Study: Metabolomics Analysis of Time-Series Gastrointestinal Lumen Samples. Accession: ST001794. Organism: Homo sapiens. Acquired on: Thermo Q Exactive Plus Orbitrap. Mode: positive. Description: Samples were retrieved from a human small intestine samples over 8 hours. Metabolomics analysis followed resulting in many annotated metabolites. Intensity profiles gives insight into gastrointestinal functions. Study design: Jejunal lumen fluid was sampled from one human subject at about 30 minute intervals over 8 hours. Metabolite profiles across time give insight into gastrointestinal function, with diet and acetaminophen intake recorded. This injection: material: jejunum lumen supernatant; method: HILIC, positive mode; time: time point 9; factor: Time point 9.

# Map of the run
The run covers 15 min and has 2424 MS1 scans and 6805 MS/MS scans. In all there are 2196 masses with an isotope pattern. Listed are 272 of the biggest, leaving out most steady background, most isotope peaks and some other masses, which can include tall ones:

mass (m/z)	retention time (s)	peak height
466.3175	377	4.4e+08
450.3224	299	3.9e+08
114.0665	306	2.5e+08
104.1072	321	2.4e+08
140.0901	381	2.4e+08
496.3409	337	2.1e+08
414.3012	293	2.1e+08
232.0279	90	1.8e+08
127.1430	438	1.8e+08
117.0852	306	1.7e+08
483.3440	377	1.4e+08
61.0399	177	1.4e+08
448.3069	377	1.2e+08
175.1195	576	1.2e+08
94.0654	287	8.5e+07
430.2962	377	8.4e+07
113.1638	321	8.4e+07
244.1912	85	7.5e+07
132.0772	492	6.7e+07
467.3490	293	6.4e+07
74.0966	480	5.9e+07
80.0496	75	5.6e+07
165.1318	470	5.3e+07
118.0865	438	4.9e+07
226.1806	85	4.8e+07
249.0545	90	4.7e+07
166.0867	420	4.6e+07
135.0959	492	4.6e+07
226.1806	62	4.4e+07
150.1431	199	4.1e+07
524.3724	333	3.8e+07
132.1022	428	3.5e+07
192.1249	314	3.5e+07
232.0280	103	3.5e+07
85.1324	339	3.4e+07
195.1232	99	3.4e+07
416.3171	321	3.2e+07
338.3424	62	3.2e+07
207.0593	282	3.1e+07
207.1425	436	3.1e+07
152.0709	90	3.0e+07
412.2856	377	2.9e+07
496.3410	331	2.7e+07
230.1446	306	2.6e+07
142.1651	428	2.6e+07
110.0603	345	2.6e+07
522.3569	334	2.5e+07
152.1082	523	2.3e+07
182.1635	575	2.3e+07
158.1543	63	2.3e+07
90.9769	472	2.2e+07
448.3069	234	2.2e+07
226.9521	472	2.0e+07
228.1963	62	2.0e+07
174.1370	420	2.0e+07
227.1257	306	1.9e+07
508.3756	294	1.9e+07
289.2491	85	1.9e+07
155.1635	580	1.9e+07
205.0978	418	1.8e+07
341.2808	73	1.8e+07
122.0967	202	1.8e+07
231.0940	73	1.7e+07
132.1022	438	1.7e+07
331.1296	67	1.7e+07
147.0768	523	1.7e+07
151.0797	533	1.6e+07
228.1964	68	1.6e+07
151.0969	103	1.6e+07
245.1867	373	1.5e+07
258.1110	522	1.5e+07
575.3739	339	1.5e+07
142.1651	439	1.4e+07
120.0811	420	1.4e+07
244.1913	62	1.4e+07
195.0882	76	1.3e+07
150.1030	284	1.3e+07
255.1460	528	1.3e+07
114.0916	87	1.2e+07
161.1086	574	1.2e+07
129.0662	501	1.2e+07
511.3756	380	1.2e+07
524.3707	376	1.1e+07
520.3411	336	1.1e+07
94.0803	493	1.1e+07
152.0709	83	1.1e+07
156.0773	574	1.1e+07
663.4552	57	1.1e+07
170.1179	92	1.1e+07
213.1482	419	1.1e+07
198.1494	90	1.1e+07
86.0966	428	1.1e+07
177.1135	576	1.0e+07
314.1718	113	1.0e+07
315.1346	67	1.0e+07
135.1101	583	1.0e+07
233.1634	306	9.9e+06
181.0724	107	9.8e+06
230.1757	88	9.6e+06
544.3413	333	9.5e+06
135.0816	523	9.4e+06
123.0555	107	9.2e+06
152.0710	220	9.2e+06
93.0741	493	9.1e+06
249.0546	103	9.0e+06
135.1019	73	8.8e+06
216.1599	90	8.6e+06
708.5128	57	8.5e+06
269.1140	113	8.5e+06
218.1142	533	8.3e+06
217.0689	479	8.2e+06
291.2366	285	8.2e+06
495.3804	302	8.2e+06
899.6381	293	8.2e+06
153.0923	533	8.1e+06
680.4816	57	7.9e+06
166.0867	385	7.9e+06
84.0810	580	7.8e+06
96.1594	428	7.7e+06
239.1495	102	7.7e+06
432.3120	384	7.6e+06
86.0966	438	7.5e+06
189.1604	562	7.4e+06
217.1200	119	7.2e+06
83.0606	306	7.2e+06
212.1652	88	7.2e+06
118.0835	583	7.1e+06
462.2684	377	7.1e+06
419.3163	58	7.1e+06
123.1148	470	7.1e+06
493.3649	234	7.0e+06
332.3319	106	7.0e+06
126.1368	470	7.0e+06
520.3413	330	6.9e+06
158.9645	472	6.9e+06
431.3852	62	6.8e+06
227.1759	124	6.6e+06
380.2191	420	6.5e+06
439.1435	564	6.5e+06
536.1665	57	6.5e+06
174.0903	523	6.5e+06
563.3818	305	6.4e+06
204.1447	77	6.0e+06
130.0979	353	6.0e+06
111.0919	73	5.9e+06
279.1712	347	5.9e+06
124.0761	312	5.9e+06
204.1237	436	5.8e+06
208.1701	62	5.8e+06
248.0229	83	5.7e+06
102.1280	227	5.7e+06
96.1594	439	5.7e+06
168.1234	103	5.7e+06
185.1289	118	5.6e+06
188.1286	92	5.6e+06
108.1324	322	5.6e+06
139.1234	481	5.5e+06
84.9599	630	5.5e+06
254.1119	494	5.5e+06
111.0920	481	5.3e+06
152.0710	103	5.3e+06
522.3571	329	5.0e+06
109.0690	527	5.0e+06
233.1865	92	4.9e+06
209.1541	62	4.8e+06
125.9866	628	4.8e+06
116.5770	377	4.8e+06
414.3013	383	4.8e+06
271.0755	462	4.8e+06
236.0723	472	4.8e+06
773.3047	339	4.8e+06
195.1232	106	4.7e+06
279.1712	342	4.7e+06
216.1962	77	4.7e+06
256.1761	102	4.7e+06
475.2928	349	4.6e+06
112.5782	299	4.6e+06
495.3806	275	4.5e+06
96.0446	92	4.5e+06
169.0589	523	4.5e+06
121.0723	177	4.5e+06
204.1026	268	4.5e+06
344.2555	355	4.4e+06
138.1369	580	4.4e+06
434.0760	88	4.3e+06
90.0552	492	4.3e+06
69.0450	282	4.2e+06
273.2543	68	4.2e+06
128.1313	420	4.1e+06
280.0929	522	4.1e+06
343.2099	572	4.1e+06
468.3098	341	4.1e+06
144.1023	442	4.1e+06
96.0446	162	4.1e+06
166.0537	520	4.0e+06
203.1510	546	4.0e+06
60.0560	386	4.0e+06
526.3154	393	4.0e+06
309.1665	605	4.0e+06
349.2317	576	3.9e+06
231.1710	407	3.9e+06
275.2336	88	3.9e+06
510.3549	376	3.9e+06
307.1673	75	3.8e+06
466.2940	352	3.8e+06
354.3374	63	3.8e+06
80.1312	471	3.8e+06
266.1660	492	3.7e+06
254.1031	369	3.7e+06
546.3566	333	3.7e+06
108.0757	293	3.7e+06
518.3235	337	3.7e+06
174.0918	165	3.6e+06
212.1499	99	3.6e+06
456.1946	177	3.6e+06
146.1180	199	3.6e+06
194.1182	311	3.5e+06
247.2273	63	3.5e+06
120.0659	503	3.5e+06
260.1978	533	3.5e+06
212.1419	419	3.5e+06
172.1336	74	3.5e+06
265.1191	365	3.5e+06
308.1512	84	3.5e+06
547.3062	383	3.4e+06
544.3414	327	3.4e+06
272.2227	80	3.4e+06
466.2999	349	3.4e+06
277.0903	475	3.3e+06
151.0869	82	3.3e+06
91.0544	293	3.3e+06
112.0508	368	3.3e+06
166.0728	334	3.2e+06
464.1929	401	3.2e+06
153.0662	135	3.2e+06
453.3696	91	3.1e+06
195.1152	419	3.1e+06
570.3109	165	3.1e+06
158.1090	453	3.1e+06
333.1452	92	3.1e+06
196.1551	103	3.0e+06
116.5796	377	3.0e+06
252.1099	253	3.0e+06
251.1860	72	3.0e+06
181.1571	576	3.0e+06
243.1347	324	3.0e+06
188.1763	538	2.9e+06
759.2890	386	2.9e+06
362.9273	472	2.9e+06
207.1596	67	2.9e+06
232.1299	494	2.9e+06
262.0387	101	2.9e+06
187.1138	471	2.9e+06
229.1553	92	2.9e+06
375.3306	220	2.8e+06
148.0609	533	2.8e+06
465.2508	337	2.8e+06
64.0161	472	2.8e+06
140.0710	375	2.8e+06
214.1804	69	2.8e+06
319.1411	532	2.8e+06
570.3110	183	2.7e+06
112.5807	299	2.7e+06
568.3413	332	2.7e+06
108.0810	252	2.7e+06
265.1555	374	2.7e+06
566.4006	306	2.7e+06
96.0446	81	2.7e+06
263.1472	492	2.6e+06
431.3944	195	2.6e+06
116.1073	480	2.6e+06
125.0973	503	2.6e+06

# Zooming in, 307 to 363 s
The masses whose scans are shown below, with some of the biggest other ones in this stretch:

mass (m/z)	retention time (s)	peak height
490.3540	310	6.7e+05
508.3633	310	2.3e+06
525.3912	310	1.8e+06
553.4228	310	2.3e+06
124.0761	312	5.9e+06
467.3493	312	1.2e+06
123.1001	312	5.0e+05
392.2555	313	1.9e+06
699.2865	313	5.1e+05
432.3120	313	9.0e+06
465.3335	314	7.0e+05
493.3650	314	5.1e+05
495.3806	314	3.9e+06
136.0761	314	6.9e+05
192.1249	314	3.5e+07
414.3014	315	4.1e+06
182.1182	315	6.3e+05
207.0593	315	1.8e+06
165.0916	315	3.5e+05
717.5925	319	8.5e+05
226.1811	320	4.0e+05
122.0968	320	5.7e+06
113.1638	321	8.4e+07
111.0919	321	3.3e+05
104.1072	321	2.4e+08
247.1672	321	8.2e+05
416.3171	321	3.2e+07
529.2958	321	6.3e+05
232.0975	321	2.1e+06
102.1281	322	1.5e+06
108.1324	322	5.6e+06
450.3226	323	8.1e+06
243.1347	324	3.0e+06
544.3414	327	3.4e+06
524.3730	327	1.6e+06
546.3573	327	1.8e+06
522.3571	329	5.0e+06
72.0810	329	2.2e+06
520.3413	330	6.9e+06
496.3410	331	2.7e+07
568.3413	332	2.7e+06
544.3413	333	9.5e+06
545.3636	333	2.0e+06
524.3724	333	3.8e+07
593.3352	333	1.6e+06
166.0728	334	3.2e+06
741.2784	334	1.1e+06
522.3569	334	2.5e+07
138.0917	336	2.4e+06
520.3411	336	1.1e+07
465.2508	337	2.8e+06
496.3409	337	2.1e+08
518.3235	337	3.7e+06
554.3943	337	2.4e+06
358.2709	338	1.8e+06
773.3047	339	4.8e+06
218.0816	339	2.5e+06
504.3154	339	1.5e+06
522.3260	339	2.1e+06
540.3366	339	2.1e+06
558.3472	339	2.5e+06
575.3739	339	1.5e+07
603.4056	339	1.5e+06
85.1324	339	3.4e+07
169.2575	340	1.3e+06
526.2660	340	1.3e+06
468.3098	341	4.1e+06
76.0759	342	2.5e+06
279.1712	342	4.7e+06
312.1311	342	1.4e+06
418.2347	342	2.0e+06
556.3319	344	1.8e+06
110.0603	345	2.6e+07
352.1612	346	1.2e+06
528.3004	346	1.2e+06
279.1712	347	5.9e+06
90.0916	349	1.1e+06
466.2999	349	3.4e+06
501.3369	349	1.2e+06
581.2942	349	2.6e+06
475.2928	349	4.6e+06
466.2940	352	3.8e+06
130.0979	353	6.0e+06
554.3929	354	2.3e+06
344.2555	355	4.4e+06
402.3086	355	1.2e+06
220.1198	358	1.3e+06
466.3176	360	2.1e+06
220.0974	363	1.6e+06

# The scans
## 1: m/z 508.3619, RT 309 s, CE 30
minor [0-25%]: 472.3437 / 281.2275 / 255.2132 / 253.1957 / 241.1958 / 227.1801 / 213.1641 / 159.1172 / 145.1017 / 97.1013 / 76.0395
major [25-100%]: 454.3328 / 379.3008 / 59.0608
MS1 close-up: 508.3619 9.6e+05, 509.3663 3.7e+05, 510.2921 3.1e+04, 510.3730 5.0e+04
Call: Small ions: 159.1172 C12H15+, 145.1017 C11H13+, 97.1013 C7H13+, 76.0395 C2H6NO2+, 59.0608 C2H7N2+. Formula: undetermined. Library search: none.

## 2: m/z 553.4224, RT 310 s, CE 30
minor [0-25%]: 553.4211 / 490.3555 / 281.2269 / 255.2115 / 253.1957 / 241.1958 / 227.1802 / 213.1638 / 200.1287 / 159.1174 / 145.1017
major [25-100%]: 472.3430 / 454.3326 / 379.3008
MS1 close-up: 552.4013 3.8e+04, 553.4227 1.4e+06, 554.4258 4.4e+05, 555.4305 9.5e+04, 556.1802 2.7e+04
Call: C31H57N2O6+; most likely C31H53NO6 as [M+NH4]+. No structure assigned. Class: Steroids and steroid derivatives.
Peak assignments: 145.1017: C11H13+; 159.1174: C12H15+; 213.1638: C16H21+; 227.1802: C17H23+; 241.1958: C18H25+; 253.1957: C19H25+; 255.2115: C19H27+; 281.2269: C21H29+; 454.3326: C29H44NO3+; 472.3430: C29H46NO4+; 490.3555: C29H48NO5+; 553.4211: C31H57N2O6+ (precursor)

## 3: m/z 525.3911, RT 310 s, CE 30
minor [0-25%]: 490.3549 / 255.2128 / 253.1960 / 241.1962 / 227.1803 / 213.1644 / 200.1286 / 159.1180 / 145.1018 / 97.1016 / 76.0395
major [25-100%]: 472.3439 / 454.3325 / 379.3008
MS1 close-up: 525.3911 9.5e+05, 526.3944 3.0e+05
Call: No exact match. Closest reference: trihydroxycholestanoic acid, CC(CCCC(C)C1CCC2C3C(O)CC4CC(O)CCC4(C)C3CC(O)C12C)C(=O)O ([M+NH4]+ 468.3684), shifted by +57.0215 (+C2H3NO). 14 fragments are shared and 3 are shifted. Likely C29H49NO6, observed as [M+NH4]+. The formula is firmer than the structure.
Peak assignments: 97.1016: C7H13+; 145.1018: C11H13+; 159.1180: C12H15+; 213.1644: C16H21+; 227.1803: C17H23+; 241.1962: C18H25+; 253.1960: C19H25+; 379.3008: C27H39O+; 454.3325: C29H44NO3+; 472.3439: C29H46NO4+ (loss of 2 H2O + NH3); 490.3549: C29H48NO5+ (loss of H2O + NH3)

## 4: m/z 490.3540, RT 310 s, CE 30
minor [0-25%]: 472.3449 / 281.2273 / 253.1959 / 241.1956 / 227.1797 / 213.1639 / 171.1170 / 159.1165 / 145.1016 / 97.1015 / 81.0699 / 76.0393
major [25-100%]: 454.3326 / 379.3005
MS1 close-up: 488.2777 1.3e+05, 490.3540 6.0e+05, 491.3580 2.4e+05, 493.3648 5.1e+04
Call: Appears at about the same time as scan 3, and the two masses fit one molecule, C29H49NO6, as [M+NH4]+ there and [M+H-H2O]+ here. The ion is then C29H48NO5+.
Peak assignments: 76.0393: C2H6NO2+; 81.0699: C6H9+; 145.1016: C11H13+; 159.1165: C12H15+; 171.1170: C13H15+; 213.1639: C16H21+; 227.1797: C17H23+; 241.1956: C18H25+; 253.1959: C19H25+; 281.2273: C21H29+; 379.3005: C27H39O+; 454.3326: C29H44NO3+ (loss of 2 H2O); 472.3449: C29H46NO4+ (loss of H2O)

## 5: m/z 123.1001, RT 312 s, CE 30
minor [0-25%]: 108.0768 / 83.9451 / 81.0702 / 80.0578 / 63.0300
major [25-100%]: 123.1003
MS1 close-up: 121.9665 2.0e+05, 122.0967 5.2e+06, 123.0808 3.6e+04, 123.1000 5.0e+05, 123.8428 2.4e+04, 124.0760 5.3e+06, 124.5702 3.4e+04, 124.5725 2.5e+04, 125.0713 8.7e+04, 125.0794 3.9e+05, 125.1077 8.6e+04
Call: Ion formula C8H12N+; adduct and structure open. The selected precursor is its M+1 isotope peak.

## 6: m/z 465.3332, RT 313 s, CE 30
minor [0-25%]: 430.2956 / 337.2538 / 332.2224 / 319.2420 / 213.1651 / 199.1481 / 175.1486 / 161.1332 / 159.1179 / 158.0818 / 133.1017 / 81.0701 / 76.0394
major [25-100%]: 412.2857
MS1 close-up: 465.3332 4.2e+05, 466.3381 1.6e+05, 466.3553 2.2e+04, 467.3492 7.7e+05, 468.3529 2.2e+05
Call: Ion formula C26H45N2O5+; adduct and structure open. Class: Steroids and steroid derivatives.
Chance of each structure for C26H41NO5 [M+NH4]+: CC(CCC(=O)NCC(=O)O)C1CCC2C3C(O)C=C4CC(O)CCC4(C)C3CCC12C, p=37%; none of these, p=63%
Peak assignments: 76.0394: C2H6NO2+; 81.0701: C6H9+; 158.0818: C7H12NO3+; 161.1332: C12H17+; 175.1486: C13H19+; 199.1481: C15H19+; 213.1651: C16H21+; 319.2420: C24H31+; 332.2224: C20H30NO3+ (loss of C6H15NO2); 337.2538: C24H33O+; 412.2857: C26H38NO3+ (loss of 2 H2O + NH3); 430.2956: C26H40NO4+ (loss of H2O + NH3)

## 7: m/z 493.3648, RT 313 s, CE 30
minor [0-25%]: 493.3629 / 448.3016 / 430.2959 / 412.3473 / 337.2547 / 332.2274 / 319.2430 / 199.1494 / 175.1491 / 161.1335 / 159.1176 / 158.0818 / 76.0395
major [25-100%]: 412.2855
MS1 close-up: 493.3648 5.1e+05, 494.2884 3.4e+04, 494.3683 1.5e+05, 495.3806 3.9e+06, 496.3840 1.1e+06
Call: Small ions: 158.0818 C7H12NO3+, 76.0395 C2H6NO2+. Formula: undetermined. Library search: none.

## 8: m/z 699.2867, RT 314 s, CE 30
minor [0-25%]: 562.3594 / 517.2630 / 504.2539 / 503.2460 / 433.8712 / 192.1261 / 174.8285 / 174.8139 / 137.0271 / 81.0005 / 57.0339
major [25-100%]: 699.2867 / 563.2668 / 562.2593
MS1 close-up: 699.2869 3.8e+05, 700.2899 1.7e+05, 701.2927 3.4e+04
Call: Formula candidates: C38H43N4O7S+ 0.20. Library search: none.

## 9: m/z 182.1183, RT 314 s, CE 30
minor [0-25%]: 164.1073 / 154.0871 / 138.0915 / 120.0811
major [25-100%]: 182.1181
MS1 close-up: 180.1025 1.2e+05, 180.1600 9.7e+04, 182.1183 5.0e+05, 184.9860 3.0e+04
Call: [M+H]+ of C10H15NO2; best candidate, uncertain: N-Phenyldiethanolamine, OCCN(CCO)c1ccccc1.
Chance of each structure for C10H15NO2 [M+H]+: N-Phenyldiethanolamine, OCCN(CCO)c1ccccc1, p=59%; none of these, p=41%
Peak assignments: 120.0811: C8H10N+ (loss of C2H6O2); 138.0915: C8H12NO+ (loss of C2H4O); 154.0871: C8H12NO2+ (loss of C2H4); 164.1073: C10H14NO+ (loss of H2O); 182.1181: C10H16NO2+ (precursor)

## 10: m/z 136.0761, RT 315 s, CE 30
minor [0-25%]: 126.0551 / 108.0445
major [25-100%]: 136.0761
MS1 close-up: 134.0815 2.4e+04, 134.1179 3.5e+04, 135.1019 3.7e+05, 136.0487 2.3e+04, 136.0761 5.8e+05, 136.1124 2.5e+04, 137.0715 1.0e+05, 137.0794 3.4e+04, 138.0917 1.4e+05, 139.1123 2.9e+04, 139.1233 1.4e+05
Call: Ion formula probably C8H10NO+. Possibly formed in the source.

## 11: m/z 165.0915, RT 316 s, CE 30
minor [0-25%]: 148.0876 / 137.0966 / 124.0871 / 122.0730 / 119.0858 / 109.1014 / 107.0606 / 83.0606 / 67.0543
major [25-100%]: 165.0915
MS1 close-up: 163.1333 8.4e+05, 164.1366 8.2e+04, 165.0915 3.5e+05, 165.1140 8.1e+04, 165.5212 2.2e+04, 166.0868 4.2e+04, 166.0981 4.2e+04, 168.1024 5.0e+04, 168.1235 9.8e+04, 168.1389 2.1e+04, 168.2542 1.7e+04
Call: [M+H]+ of C10H12O2; best candidate, uncertain: Duroquinone, CC1=C(C)C(=O)C(C)=C(C)C1=O.
Chance of each structure for C10H12O2 [M+H]+: Duroquinone, CC1=C(C)C(=O)C(C)=C(C)C1=O, p=62%; CC1=C2CCC(C)C=C2OC1=O, p=4%; none of these, p=34%
Peak assignments: 67.0543: C5H7+ (loss of C5H6O2); 109.1014: C8H13+ (loss of C2O2); 119.0858: C9H11+ (loss of CH2O2); 137.0966: C9H13O+ (loss of CO); 165.0915: C10H13O2+ (precursor)

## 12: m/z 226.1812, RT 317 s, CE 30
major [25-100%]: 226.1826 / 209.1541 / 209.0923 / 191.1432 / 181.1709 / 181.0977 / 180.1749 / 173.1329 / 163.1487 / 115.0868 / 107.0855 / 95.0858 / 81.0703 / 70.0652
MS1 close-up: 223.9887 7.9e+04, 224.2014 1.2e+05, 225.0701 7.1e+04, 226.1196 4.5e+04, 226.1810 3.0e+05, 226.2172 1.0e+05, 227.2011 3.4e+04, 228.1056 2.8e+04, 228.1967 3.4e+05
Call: Ion formula C13H24NO2+; adduct and structure open.
Peak assignments: 70.0652: C4H8N+ (loss of C9H16O2); 81.0703: C6H9+ (loss of C7H15NO2); 95.0858: C7H11+ (loss of C6H13NO2); 107.0855: C8H11+ (loss of C5H13NO2); 163.1487: C12H19+ (loss of CH5NO2); 173.1329: C13H17+ (loss of 2 H2O + NH3); 180.1749: C12H22N+ (loss of CH2O2); 191.1432: C13H19O+ (loss of H2O + NH3); 209.1541: C13H21O2+ (loss of NH3); 226.1826: C13H24NO2+ (precursor)

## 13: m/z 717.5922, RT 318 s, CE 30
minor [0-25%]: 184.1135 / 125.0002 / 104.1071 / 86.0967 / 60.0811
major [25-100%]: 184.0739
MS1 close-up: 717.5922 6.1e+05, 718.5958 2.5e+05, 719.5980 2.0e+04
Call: Lipid: SM 35:1;O2 (C40H81N2O6P, [M+H]+).
Peak assignments: 86.0967: C5H12N+; 184.0739: C5H15NO4P+

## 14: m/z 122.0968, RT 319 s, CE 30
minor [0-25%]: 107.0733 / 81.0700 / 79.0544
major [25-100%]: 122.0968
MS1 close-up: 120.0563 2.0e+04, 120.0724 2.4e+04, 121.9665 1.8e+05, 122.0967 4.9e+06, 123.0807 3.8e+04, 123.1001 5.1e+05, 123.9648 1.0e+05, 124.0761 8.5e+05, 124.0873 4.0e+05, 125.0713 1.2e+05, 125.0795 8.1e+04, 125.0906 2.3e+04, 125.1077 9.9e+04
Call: Ion formula C8H12N+; adduct and structure open.
Peak assignments: 79.0544: C6H7+ (loss of C2H5N); 81.0700: C6H9+ (loss of C2H3N); 107.0733: C7H9N+•; 122.0968: C8H12N+ (precursor)

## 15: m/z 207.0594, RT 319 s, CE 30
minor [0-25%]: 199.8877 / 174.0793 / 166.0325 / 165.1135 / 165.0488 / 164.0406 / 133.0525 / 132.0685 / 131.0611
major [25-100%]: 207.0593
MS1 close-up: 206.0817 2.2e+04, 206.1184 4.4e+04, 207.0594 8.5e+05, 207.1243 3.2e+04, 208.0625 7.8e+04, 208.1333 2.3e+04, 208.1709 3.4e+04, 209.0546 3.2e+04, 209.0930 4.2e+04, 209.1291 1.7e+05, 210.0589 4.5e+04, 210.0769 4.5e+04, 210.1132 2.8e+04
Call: C10H11N2OS+; most likely C10H10N2OS as [M+H]+. No structure assigned.
Peak assignments: 131.0611: C8H7N2+ (loss of C2H4OS); 132.0685: C8H8N2+•; 165.0488: C8H9N2S+ (loss of C2H2O); 166.0325: C8H8NOS+ (loss of C2H3N); 174.0793: C10H10N2O+•; 207.0593: C10H11N2OS+ (precursor)

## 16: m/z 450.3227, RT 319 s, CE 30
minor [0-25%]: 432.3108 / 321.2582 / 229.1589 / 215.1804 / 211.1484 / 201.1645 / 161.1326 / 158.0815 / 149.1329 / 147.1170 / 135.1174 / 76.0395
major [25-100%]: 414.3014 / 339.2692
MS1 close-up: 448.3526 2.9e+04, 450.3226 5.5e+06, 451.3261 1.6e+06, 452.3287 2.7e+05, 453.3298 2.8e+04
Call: [M+H]+, C26H43NO5, CC(CCC(=O)NCC(=O)O)C1CCC2C3C(O)CC4CC(O)CCC4(C)C3CCC12C, Glycoursodeoxycholic acid [level 2] The spectrum does not separate it from glycodeoxycholic acid (CC(CCC(=O)NCC(=O)O)C1CCC2C3CCC4CC(O)CCC4(C)C3CC(O)C12C).
Peak assignments: 76.0395: C2H6NO2+; 135.1174: C10H15+; 147.1170: C11H15+; 149.1329: C11H17+; 158.0815: C7H12NO3+; 161.1326: C12H17+; 201.1645: C15H21+; 211.1484: C16H19+; 215.1804: C16H23+; 229.1589: C16H21O+; 321.2582: C24H33+; 339.2692: C24H35O+; 414.3014: C26H40NO3+ (loss of 2 H2O); 432.3108: C26H42NO4+ (loss of H2O)

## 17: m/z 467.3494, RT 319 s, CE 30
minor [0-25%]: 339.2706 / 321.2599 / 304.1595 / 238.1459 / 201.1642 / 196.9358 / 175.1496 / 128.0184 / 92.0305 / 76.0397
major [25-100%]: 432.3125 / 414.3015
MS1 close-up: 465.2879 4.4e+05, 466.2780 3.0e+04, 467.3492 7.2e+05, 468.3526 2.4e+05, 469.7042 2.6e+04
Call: C26H47N2O5+; most likely C26H43NO5 as [M+NH4]+. No structure assigned.
Chance of each structure for C26H43NO5 [M+NH4]+: Glycohyodeoxycholic acid, CC(CCC(=O)NCC(=O)O)C1CCC2C3CC(O)C4CC(O)CCC4(C)C3CCC12C, p=10%; Glycoursodeoxycholic acid, CC(CCC(=O)NCC(=O)O)C1CCC2C3C(O)CC4CC(O)CCC4(C)C3CCC12C, p=9%; glycodeoxycholic acid, CC(CCC(=O)NCC(=O)O)C1CCC2C3CCC4CC(O)CCC4(C)C3CC(O)C12C, p=7%; none of these, p=74%
Peak assignments: 76.0397: C2H6NO2+; 414.3015: C26H40NO3+ (loss of 2 H2O + NH3); 432.3125: C26H42NO4+ (loss of H2O + NH3)

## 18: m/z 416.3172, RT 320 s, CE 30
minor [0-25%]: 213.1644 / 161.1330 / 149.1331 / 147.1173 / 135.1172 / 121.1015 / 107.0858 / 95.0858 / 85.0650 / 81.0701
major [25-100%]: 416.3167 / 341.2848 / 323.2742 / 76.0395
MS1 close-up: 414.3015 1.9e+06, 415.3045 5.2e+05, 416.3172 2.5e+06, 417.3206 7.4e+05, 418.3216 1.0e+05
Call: Ion formula C26H42NO3+; adduct and structure open. Class: Steroids and steroid derivatives.
Peak assignments: 76.0395: C2H6NO2+; 81.0701: C6H9+; 85.0650: C5H9O+; 95.0858: C7H11+; 107.0858: C8H11+; 121.1015: C9H13+; 135.1172: C10H15+; 147.1173: C11H15+; 149.1331: C11H17+; 161.1330: C12H17+; 213.1644: C16H21+; 323.2742: C24H35+ (loss of C2H7NO3); 341.2848: C24H37O+ (loss of C2H5NO2); 416.3167: C26H42NO3+ (precursor)

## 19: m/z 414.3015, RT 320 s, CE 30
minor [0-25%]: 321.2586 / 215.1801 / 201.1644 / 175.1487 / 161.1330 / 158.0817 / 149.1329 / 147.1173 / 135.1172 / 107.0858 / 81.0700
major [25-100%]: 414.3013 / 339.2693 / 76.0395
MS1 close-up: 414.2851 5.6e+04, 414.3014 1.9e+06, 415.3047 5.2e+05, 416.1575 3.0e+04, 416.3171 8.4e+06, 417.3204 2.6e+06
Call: Ion formula C26H40NO3+; adduct and structure open. Possibly formed in the source.
Peak assignments: 76.0395: C2H6NO2+; 81.0700: C6H9+; 107.0858: C8H11+; 135.1172: C10H15+; 147.1173: C11H15+; 149.1329: C11H17+; 158.0817: C7H12NO3+; 161.1330: C12H17+; 175.1487: C13H19+; 201.1644: C15H21+; 215.1801: C16H23+ (loss of C10H17NO3); 321.2586: C24H33+ (loss of C2H7NO3); 339.2693: C24H35O+ (loss of C2H5NO2); 414.3013: C26H40NO3+ (precursor)

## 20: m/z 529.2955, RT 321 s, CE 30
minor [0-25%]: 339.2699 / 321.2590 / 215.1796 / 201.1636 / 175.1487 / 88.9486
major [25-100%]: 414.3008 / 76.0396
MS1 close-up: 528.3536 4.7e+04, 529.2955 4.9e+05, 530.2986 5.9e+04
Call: C26H45N2O7S+; most likely C26H41NO7S as [M+NH4]+. No structure assigned.

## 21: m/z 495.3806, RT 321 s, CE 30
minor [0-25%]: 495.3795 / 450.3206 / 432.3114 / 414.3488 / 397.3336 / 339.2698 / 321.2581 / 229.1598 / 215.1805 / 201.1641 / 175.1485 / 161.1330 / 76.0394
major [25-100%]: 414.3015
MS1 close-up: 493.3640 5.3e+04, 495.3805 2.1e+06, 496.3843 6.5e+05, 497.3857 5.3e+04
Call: C28H51N2O5+; most likely C28H47NO5 as [M+NH4]+. No structure assigned. Class: Steroids and steroid derivatives.
Chance of each structure for C28H47NO5 [M+NH4]+: CCOC(=O)CNC(=O)CCC(C)C1CCC2C3CCC4CC(O)CCC4(C)C3CC(O)C12C, p=6%; CCOC(=O)CNC(=O)CCC(C)C1CCC2C3C(O)CC4CC(O)CCC4(C)C3CCC12C, p=6%; CCOC1CCC2(C)C(C1)CC(O)C1C2CCC2(C)C(C(C)CCC(=O)NCC(=O)O)CCC12 (in silico), p=3%; none of these, p=85%
Peak assignments: 76.0394: C2H6NO2+; 414.3015: C26H40NO3+; 432.3114: C26H42NO4+; 495.3795: C28H51N2O5+ (precursor)

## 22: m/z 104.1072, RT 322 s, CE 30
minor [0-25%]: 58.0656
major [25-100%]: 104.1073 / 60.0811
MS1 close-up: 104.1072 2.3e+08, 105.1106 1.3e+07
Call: Choline, C[N+](C)(C)CCO; C5H14NO, [M]+. No standard was run. Class: Organonitrogen compounds.
Chance of each structure for C5H14NO [M]+: Choline, C[N+](C)(C)CCO, p=93%; none of these, p=7%
Peak assignments: 58.0656: C3H8N+ dimethyliminium; 60.0811: C3H10N+ protonated trimethylamine; 104.1073: C5H14NO+ (precursor)

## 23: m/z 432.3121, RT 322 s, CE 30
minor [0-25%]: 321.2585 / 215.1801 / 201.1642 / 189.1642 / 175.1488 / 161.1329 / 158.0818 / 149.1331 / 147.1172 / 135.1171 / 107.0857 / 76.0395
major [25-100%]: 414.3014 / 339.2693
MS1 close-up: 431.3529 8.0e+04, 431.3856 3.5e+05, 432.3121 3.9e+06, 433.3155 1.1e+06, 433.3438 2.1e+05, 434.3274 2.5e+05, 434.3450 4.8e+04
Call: Ion formula C26H42NO4+; adduct and structure open. Class: Steroids and steroid derivatives.
Peak assignments: 76.0395: C2H6NO2+; 107.0857: C8H11+; 135.1171: C10H15+; 147.1172: C11H15+; 149.1331: C11H17+; 158.0818: C7H12NO3+; 161.1329: C12H17+; 175.1488: C13H19+; 189.1642: C14H21+; 201.1642: C15H21+; 215.1801: C16H23+; 321.2585: C24H33+; 339.2693: C24H35O+ (loss of C2H7NO3); 414.3014: C26H40NO3+ (loss of H2O)

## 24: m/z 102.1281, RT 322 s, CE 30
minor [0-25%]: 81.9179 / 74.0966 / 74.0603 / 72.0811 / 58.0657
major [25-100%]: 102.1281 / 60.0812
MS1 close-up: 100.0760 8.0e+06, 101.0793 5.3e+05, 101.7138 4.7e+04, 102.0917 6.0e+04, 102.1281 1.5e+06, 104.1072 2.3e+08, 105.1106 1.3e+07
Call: Ion formula C6H16N+; adduct and structure open. Class: Organonitrogen compounds.
Peak assignments: 58.0657: C3H8N+ (loss of C3H8); 60.0812: C3H10N+ (loss of C3H6); 74.0966: C4H12N+ (loss of C2H4); 102.1281: C6H16N+ (precursor)

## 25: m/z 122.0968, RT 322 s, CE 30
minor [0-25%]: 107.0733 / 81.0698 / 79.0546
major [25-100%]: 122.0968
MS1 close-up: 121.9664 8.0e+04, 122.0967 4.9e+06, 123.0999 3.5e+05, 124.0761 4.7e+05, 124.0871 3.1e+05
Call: Ion formula C8H12N+; adduct and structure open.
Peak assignments: 79.0546: C6H7+ (loss of C2H5N); 81.0698: C6H9+ (loss of C2H3N); 107.0733: C7H9N+•; 122.0968: C8H12N+ (precursor)

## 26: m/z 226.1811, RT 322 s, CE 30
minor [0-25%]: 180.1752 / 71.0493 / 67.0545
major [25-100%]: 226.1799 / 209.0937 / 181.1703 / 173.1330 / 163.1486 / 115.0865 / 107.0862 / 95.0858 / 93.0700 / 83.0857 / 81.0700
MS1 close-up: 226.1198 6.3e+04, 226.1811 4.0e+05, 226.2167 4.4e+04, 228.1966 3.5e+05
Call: Ion formula C13H24NO2+; adduct and structure open.
Peak assignments: 67.0545: C5H7+ (loss of C8H17NO2); 71.0493: C4H7O+ (loss of C9H17NO); 81.0700: C6H9+ (loss of C7H15NO2); 83.0857: C6H11+ (loss of C7H13NO2); 93.0700: C7H9+ (loss of C6H15NO2); 95.0858: C7H11+ (loss of C6H13NO2); 107.0862: C8H11+ (loss of C5H13NO2); 163.1486: C12H19+ (loss of CH5NO2); 173.1330: C13H17+ (loss of 2 H2O + NH3); 180.1752: C12H22N+ (loss of CH2O2); 226.1799: C13H24NO2+ (precursor)

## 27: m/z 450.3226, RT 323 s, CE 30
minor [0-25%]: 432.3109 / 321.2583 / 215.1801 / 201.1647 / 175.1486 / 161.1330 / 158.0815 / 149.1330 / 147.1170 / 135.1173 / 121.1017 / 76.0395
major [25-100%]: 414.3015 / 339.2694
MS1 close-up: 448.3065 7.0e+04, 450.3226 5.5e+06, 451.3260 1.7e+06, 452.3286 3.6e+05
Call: [M+H]+ of Glycoursodeoxycholic acid (C26H43NO5); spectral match. CC(CCC(=O)NCC(=O)O)C1CCC2C3C(O)CC4CC(O)CCC4(C)C3CCC12C The isomer glycodeoxycholic acid (CC(CCC(=O)NCC(=O)O)C1CCC2C3CCC4CC(O)CCC4(C)C3CC(O)C12C) fits about as well. Belongs to Lipids and lipid-like molecules > Steroids and steroid derivatives.
Peak assignments: 76.0395: C2H6NO2+; 121.1017: C9H13+; 135.1173: C10H15+; 147.1170: C11H15+; 149.1330: C11H17+; 158.0815: C7H12NO3+; 161.1330: C12H17+; 175.1486: C13H19+; 201.1647: C15H21+; 215.1801: C16H23+; 321.2583: C24H33+; 339.2694: C24H35O+; 414.3015: C26H40NO3+ (loss of 2 H2O); 432.3109: C26H42NO4+ (loss of H2O)

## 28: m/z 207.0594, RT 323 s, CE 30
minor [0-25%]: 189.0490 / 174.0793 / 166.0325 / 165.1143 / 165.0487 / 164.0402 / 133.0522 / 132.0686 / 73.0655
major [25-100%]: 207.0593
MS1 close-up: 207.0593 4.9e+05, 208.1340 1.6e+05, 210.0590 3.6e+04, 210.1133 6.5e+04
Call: C10H11N2OS+; most likely C10H10N2OS as [M+H]+. No structure assigned. Class: Indoles and derivatives.
Peak assignments: 132.0686: C8H8N2+•; 165.0487: C8H9N2S+ (loss of C2H2O); 166.0325: C8H8NOS+ (loss of C2H3N); 174.0793: C10H10N2O+•; 207.0593: C10H11N2OS+ (precursor)

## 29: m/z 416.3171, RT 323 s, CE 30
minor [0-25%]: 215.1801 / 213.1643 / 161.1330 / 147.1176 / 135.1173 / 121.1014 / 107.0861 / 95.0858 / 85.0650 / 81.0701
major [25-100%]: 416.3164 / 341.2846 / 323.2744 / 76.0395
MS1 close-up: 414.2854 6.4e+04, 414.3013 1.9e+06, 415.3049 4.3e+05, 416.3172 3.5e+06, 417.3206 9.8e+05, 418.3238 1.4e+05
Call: Ion formula C26H42NO3+; adduct and structure open. Class: Steroids and steroid derivatives.
Peak assignments: 76.0395: C2H6NO2+; 81.0701: C6H9+; 85.0650: C5H9O+; 95.0858: C7H11+; 107.0861: C8H11+; 121.1014: C9H13+; 135.1173: C10H15+; 147.1176: C11H15+; 161.1330: C12H17+; 213.1643: C16H21+; 215.1801: C16H23+; 323.2744: C24H35+ (loss of C2H7NO3); 341.2846: C24H37O+ (loss of C2H5NO2); 416.3164: C26H42NO3+ (precursor)

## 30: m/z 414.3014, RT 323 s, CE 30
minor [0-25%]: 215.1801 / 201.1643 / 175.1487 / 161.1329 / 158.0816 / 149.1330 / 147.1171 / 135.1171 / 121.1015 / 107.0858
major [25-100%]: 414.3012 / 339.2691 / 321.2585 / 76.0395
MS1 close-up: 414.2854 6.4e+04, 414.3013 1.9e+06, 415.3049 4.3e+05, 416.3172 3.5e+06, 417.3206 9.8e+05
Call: Ion formula C26H40NO3+; adduct and structure open. Class: Steroids and steroid derivatives. Possibly formed in the source.
Peak assignments: 76.0395: C2H6NO2+; 107.0858: C8H11+; 121.1015: C9H13+; 135.1171: C10H15+; 147.1171: C11H15+; 149.1330: C11H17+; 158.0816: C7H12NO3+; 161.1329: C12H17+; 175.1487: C13H19+; 201.1643: C15H21+; 215.1801: C16H23+ (loss of C10H17NO3); 321.2585: C24H33+ (loss of C2H7NO3); 339.2691: C24H35O+ (loss of C2H5NO2); 414.3012: C26H40NO3+ (precursor)

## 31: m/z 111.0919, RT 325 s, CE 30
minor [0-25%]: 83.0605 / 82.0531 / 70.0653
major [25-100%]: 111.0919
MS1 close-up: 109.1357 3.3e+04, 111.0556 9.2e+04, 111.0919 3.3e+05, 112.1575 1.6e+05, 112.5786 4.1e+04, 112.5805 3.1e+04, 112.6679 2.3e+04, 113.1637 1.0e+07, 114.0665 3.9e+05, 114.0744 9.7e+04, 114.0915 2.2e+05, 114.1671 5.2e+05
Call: Ion formula C6H11N2+; adduct and structure open.
Peak assignments: 70.0653: C4H8N+ (loss of C2H3N); 83.0605: C4H7N2+ (loss of C2H4); 111.0919: C6H11N2+ (precursor)

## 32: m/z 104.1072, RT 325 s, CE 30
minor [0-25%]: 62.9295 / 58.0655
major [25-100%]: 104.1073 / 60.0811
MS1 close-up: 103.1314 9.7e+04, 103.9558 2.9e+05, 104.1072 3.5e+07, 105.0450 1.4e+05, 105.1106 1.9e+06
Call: Choline, C[N+](C)(C)CCO; C5H14NO, [M]+. No standard was run. Class: Organonitrogen compounds.
Chance of each structure for C5H14NO [M]+: Choline, C[N+](C)(C)CCO, p=93%; none of these, p=7%
Peak assignments: 58.0655: C3H8N+ dimethyliminium; 60.0811: C3H10N+ protonated trimethylamine; 104.1073: C5H14NO+ (precursor)

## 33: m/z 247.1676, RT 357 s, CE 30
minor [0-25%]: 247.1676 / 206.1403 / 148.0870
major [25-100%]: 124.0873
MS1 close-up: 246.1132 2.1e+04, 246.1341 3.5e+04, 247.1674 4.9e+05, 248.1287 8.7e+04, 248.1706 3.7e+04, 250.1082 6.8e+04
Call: Ion formula C12H19N6+; adduct and structure open.
Peak assignments: 124.0873: C6H10N3+ (loss of C6H9N3); 247.1676: C12H19N6+ (precursor)

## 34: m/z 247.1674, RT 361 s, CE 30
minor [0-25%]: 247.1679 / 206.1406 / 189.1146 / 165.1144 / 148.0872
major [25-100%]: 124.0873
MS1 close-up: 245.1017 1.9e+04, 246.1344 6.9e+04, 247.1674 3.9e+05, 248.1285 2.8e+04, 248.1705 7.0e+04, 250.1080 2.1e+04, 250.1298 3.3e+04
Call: Ion formula probably C12H19N6+.
Peak assignments: 124.0873: C6H10N3+ (loss of C6H9N3); 247.1679: C12H19N6+ (precursor)

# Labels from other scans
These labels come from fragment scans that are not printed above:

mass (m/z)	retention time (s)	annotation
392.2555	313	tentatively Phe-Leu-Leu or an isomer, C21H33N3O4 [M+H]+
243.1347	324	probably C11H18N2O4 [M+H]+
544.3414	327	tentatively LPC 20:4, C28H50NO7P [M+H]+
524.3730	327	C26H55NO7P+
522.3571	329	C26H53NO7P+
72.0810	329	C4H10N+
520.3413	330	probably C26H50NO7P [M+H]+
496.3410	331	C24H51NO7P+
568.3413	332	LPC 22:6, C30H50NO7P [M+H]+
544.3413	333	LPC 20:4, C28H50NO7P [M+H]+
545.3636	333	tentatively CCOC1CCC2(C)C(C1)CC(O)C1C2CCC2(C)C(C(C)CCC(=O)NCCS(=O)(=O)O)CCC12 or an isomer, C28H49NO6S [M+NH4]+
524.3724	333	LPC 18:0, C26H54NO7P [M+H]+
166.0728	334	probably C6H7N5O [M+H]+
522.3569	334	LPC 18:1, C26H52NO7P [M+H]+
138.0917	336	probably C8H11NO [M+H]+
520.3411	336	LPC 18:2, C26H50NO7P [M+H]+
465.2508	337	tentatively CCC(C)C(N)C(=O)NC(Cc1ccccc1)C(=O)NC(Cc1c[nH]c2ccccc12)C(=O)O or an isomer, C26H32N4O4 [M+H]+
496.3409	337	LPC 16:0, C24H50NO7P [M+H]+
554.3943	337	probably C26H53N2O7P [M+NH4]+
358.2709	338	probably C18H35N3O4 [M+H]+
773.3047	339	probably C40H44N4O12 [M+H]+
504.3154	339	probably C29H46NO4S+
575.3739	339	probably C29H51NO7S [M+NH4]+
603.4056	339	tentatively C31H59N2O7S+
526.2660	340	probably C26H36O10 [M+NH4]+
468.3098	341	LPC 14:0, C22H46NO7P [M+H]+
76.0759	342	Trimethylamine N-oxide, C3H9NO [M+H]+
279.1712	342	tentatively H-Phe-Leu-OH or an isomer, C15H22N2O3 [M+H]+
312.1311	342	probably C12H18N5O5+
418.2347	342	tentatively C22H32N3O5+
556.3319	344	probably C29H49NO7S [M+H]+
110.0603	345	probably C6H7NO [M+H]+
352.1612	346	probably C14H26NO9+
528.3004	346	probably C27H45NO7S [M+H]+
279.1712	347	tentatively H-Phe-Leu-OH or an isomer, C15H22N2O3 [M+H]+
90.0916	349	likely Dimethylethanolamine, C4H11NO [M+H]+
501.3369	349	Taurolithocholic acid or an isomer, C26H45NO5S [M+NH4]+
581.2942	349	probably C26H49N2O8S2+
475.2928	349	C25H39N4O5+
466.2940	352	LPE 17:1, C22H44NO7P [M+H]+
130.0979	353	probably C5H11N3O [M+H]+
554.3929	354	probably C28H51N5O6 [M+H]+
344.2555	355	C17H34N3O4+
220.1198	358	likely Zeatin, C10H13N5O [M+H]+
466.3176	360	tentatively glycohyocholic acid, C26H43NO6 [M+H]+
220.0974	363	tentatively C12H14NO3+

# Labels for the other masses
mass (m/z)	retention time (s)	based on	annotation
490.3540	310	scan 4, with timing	probably [M+H-H2O]+ of the molecule that gives 525.3912 (C29H49NO6)
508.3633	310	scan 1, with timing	probably [M+H]+ of the molecule that gives 525.3912 (C29H49NO6)
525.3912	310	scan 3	probably C29H49NO6 [M+NH4]+
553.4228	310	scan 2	probably C31H53NO6 [M+NH4]+
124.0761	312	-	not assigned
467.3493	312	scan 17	probably C26H43NO5 [M+NH4]+
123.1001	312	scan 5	perhaps an isotope peak of C8H12N+
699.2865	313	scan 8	not assigned
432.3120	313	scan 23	C26H42NO4+
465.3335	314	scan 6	C26H45N2O5+
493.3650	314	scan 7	not assigned
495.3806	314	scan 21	probably C28H47NO5 [M+NH4]+
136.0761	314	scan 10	tentatively C8H10NO+
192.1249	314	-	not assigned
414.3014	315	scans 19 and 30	C26H40NO3+
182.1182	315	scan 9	tentatively N-Phenyldiethanolamine, C10H15NO2 [M+H]+, usually a lab contaminant
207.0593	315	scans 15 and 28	probably C10H10N2OS [M+H]+
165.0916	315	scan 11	tentatively Duroquinone, C10H12O2 [M+H]+
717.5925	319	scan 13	SM 35:1;O2, C40H81N2O6P [M+H]+
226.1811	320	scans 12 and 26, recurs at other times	C13H24NO2+ (perhaps background, or a peak's tail)
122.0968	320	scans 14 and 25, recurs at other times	C8H12N+ (perhaps background, or a peak's tail)
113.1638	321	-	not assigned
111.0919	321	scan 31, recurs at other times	C6H11N2+ (perhaps background, or a peak's tail)
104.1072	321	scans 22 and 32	Choline, C5H14NO [M]+
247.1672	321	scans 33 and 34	C12H19N6+
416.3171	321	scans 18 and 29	C26H42NO3+
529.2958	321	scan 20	probably C26H41NO7S [M+NH4]+
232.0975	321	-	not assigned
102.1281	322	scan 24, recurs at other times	C6H16N+ (perhaps background, or a peak's tail)
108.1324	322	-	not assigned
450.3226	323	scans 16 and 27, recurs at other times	putatively Glycoursodeoxycholic acid or an isomer, C26H43NO5 [M+H]+ (perhaps background, or a peak's tail)
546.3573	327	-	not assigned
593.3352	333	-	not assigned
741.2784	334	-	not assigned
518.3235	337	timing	probably [M+Na]+ of the molecule that gives 496.3409 (LPC 16:0)
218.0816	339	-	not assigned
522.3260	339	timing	probably [M+H-2H2O]+ of the molecule that gives 575.3739 (C29H51NO7S)
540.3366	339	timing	probably [M+H-H2O]+ of the molecule that gives 575.3739 (C29H51NO7S)
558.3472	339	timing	probably [M+H]+ of the molecule that gives 575.3739 (C29H51NO7S)
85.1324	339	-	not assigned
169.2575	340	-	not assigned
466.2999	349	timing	probably [M+H-H2O]+ of the molecule that gives 501.3369 (Taurolithocholic acid or an isomer)
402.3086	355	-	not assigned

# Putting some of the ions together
- At 310 s, 3 masses probably come from one molecule, C29H49NO6: 525.3912 [M+NH4]+, 508.3633 [M+H]+ and 490.3540 [M+H-H2O]+.
- At 337 s, 2 masses probably come from one molecule, LPC 16:0 (C24H50NO7P): 496.3409 [M+H]+ and 518.3235 [M+Na]+.
- At 339 s, 4 masses probably come from one molecule, C29H51NO7S: 575.3739 [M+NH4]+, 558.3472 [M+H]+, 540.3366 [M+H-H2O]+ and 522.3260 [M+H-2H2O]+.
- At 349 s, 2 masses probably come from one molecule, Taurolithocholic acid or an isomer (C26H45NO5S): 501.3369 [M+NH4]+ and 466.2999 [M+H-H2O]+.